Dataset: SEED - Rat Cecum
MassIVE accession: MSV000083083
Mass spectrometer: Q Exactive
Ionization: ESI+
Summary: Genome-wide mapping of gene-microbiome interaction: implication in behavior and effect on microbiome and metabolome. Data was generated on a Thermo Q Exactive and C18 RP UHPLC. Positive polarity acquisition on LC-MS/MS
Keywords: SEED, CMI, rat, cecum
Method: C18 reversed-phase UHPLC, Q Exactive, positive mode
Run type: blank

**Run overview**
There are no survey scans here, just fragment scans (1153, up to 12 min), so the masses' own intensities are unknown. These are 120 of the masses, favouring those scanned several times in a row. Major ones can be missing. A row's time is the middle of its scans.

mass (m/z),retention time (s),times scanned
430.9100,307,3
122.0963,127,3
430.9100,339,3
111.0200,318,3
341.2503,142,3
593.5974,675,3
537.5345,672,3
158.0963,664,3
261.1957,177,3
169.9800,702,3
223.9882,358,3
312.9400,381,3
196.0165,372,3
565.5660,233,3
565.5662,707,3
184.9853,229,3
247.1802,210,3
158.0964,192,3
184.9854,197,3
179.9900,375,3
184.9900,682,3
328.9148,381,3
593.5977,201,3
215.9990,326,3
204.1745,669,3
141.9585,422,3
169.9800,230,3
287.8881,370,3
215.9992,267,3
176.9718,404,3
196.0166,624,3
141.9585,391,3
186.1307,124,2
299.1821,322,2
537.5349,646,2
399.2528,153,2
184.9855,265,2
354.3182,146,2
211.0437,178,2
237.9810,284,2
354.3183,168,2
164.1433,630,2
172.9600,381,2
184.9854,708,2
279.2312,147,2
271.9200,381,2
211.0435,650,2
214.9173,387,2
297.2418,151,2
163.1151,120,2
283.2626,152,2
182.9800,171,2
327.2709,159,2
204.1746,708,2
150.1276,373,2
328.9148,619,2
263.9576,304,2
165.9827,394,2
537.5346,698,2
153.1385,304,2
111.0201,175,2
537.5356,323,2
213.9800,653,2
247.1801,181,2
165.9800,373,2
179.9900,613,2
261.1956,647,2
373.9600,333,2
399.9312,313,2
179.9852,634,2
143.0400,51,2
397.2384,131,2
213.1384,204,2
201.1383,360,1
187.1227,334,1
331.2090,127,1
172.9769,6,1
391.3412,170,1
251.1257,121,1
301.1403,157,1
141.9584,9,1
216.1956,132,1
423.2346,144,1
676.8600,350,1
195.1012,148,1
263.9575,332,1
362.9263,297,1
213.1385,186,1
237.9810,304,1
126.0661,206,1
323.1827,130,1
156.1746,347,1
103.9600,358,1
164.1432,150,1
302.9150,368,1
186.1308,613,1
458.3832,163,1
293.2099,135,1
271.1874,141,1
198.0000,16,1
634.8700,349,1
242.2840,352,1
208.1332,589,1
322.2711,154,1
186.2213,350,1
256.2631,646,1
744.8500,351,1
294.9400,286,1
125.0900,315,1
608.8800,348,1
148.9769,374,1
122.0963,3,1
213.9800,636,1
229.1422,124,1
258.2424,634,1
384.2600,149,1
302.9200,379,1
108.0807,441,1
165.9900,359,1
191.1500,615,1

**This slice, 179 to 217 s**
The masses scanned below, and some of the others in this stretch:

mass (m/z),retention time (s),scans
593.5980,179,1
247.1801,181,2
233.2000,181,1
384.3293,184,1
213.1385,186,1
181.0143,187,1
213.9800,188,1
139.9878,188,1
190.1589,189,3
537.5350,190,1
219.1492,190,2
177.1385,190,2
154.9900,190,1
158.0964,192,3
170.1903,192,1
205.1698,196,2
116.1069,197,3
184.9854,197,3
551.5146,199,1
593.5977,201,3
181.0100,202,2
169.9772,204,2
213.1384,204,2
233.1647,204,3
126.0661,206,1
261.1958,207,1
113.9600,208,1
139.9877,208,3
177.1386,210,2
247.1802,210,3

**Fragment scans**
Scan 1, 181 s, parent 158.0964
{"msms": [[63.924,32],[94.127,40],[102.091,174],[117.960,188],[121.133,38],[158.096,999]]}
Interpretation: Likely inorganic or metal-containing ion. This scan alone may not settle the call.

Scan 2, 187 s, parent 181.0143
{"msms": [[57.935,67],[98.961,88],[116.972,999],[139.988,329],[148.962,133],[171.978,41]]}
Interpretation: Likely inorganic or metal-containing ion.

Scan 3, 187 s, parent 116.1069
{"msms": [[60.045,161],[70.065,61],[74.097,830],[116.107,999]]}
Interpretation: Composition C6H14NO+; not identified further. Likely class: Carboxylic acids and derivatives.
Assigned peaks: m/z 60.045 C2H6NO+ loss of C4H8; m/z 70.065 C4H8N+ loss of C2H6O; m/z 74.097 C4H12N+ loss of C2H2O; m/z 116.107 C6H14NO+ (precursor)

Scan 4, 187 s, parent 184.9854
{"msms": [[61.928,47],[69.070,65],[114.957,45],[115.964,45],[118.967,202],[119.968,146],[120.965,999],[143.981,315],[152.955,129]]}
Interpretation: Likely inorganic or metal-containing ion.

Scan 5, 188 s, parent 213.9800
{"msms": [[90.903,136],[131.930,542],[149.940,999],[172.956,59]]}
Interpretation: Likely inorganic or metal-containing ion.

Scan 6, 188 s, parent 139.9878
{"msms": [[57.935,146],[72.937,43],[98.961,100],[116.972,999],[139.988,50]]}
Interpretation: Likely inorganic or metal-containing ion.

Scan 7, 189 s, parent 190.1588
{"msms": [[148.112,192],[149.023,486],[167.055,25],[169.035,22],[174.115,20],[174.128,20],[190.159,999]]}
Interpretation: Composition C13H20N+; not identified further. This scan alone may not settle the call.

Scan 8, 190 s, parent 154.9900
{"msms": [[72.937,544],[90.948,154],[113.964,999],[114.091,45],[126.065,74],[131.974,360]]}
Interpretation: Likely inorganic or metal-containing ion.

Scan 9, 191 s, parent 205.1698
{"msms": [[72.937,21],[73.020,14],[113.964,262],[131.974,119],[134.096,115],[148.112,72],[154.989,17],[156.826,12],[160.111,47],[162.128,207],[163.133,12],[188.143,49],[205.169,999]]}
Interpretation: Likely formula C13H20N2 ([M+H]+, ion C13H21N2+).
Possible structures for C13H20N2 [M+H]+ (probability): 1-(3,5-dimethylphenyl)-1,4-diazepane, Cc1cc(C)cc(N2CCCNCC2)c1 5%; 1-(2,6-dimethylphenyl)-1,4-diazepane, Cc1cccc(C)c1N1CCCNCC1 5%; 1-(3,4-dimethylphenyl)-1,4-diazepane, Cc1ccc(N2CCCNCC2)cc1C 5%; something else 85%
Assigned peaks: m/z 134.096 C9H12N+ loss of C4H9N; m/z 148.112 C10H14N+ loss of C3H7N; m/z 160.111 C11H14N+ loss of C2H7N; m/z 162.128 C11H16N+ loss of C2H5N; m/z 188.143 C13H18N+ loss of NH3; m/z 205.169 C13H21N2+ (precursor)

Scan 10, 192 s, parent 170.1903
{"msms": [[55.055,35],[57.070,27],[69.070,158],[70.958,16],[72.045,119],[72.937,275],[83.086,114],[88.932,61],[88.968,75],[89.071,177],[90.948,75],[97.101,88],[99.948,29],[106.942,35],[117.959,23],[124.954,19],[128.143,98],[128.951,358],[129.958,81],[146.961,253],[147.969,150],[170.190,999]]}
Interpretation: Likely formula C11H23N ([M+H]+, ion C11H24N+).

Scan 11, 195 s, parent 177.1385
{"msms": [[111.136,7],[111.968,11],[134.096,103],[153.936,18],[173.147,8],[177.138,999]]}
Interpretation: Likely formula C11H16N2 ([M+H]+, ion C11H17N2+).
Assigned peaks: m/z 134.096 C9H12N+ loss of C2H5N; m/z 177.138 C11H17N2+ (precursor)

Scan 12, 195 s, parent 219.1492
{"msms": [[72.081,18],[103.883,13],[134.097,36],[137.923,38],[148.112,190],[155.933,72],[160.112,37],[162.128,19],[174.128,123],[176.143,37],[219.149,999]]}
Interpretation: Likely formula C13H18N2O ([M+H]+, ion C13H19N2O+).
Assigned peaks: m/z 72.081 C4H10N+ loss of C9H9NO; m/z 134.097 C9H12N+ loss of C4H7NO; m/z 148.112 C10H14N+ loss of C3H5NO; m/z 160.112 C11H14N+ loss of C2H5NO; m/z 162.128 C11H16N+ loss of C2H3NO; m/z 174.128 C12H16N+ loss of CH3NO; m/z 176.143 C12H18N+ loss of HNCO; m/z 219.149 C13H19N2O+ (precursor)

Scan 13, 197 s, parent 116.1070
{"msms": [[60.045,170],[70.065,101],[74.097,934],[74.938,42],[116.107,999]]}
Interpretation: Composition C6H14NO+; not identified further. Likely class: Carboxylic acids and derivatives.
Assigned peaks: m/z 60.045 C2H6NO+ loss of C4H8; m/z 70.065 C4H8N+ loss of C2H6O; m/z 74.097 C4H12N+ loss of C2H2O; m/z 116.107 C6H14NO+ (precursor)

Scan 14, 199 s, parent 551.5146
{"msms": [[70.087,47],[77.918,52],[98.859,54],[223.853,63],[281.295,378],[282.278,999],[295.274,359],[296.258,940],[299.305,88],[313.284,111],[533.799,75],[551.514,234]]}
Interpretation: Best ion formula, uncertain: C34H67N2O3+.
Assigned peaks: m/z 281.295 C18H37N2+; m/z 282.278 C18H36NO+; m/z 295.274 C18H35N2O+; m/z 296.258 C18H34NO2+; m/z 299.305 C18H39N2O+; m/z 313.284 C18H37N2O2+; m/z 551.514 C34H67N2O3+ (precursor)

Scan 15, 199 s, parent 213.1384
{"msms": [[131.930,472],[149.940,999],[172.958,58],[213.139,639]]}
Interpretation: Likely inorganic or metal-containing ion.

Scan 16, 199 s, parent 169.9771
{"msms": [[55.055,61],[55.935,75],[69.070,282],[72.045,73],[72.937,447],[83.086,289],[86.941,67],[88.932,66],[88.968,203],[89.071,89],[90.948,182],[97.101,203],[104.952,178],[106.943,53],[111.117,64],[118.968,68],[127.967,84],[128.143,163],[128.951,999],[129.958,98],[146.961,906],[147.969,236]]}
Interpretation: Likely inorganic or metal-containing ion.

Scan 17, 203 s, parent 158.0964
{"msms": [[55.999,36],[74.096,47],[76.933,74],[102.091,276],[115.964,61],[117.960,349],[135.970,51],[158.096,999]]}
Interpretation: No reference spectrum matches. No confident formula.

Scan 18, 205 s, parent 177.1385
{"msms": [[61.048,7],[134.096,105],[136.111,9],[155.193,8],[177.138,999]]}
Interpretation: Likely formula C11H16N2 ([M+H]+, ion C11H17N2+).
Possible structures for C11H16N2 [M+H]+ (probability): 1-(3-Methylphenyl)piperazine, Cc1cccc(N2CCNCC2)c1 17%; something else 83%
Assigned peaks: m/z 134.096 C9H12N+ loss of C2H5N; m/z 177.138 C11H17N2+ (precursor)

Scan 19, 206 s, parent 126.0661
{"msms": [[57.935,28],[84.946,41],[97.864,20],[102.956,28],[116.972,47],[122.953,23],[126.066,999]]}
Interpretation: Best ion formula, uncertain: C5H8N3O+.

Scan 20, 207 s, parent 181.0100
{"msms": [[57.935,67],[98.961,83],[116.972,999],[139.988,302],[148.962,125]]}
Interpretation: Likely inorganic or metal-containing ion.

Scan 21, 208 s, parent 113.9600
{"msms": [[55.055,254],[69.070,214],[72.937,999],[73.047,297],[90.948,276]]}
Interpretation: Likely inorganic or metal-containing ion. This scan alone may not settle the call.

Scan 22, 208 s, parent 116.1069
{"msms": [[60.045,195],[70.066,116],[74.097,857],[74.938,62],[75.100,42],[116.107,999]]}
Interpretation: Composition C6H14NO+; not identified further. Likely class: Carboxylic acids and derivatives.
Assigned peaks: m/z 60.045 C2H6NO+ loss of C4H8; m/z 70.066 C4H8N+ loss of C2H6O; m/z 74.097 C4H12N+ loss of C2H2O; m/z 116.107 C6H14NO+ (precursor)

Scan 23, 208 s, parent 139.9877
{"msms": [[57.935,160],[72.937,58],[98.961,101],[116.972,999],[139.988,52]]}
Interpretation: Likely inorganic or metal-containing ion.

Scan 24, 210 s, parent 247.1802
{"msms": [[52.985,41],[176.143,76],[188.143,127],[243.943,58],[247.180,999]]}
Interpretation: Likely formula C15H22N2O ([M+H]+, ion C15H23N2O+).
Assigned peaks: m/z 176.143 C12H18N+ loss of C3H5NO; m/z 188.143 C13H18N+ loss of C2H5NO; m/z 247.180 C15H23N2O+ (precursor)

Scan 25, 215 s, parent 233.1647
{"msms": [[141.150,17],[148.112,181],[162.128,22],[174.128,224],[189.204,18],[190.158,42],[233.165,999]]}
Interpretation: Likely formula C14H20N2O ([M+H]+, ion C14H21N2O+).
Assigned peaks: m/z 148.112 C10H14N+ loss of C4H7NO; m/z 162.128 C11H16N+ loss of C3H5NO; m/z 174.128 C12H16N+ loss of C2H5NO; m/z 190.158 C13H20N+ loss of HNCO; m/z 233.165 C14H21N2O+ (precursor)

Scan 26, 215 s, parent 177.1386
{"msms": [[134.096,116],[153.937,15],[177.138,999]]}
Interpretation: Likely formula C11H16N2 ([M+H]+, ion C11H17N2+).
Assigned peaks: m/z 134.096 C9H12N+ loss of C2H5N; m/z 177.138 C11H17N2+ (precursor)

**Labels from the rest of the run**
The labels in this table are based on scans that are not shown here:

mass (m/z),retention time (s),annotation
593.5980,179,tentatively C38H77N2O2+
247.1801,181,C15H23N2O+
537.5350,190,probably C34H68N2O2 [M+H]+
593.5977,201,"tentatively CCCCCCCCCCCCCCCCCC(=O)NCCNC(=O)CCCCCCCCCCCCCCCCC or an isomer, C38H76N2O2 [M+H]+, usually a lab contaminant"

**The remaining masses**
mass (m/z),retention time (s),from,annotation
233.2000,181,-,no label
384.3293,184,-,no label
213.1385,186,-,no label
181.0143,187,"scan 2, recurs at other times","probably an inorganic or metal-containing ion (perhaps background, or a peak's tail)"
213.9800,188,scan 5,probably an inorganic or metal-containing ion
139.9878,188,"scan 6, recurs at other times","probably an inorganic or metal-containing ion (perhaps background, or a peak's tail)"
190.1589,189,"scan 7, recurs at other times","probably C13H20N+ (perhaps background, or a peak's tail)"
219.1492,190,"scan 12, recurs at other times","probably C13H18N2O [M+H]+ (perhaps background, or a peak's tail)"
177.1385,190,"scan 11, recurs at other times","probably C11H16N2 [M+H]+ (perhaps background, or a peak's tail)"
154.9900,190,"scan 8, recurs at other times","probably an inorganic or metal-containing ion (perhaps background, or a peak's tail)"
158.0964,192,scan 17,no label
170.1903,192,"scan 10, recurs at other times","probably C11H23N [M+H]+ (perhaps background, or a peak's tail)"
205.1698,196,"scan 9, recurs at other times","probably C13H20N2 [M+H]+ (perhaps background, or a peak's tail)"
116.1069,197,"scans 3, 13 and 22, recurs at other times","C6H14NO+ (perhaps background, or a peak's tail)"
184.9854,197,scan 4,probably an inorganic or metal-containing ion
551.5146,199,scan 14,tentatively C34H67N2O3+
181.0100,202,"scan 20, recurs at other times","probably an inorganic or metal-containing ion (perhaps background, or a peak's tail)"
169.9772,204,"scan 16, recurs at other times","probably an inorganic or metal-containing ion (perhaps background, or a peak's tail)"
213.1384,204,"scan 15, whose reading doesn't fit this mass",no label
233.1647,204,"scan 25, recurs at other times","probably C14H20N2O [M+H]+ (perhaps background, or a peak's tail)"
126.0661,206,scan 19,tentatively C5H8N3O+
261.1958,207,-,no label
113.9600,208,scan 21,probably an inorganic or metal-containing ion
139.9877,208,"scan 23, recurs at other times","probably an inorganic or metal-containing ion (perhaps background, or a peak's tail)"
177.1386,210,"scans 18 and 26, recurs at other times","probably C11H16N2 [M+H]+ (perhaps background, or a peak's tail)"
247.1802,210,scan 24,probably C15H22N2O [M+H]+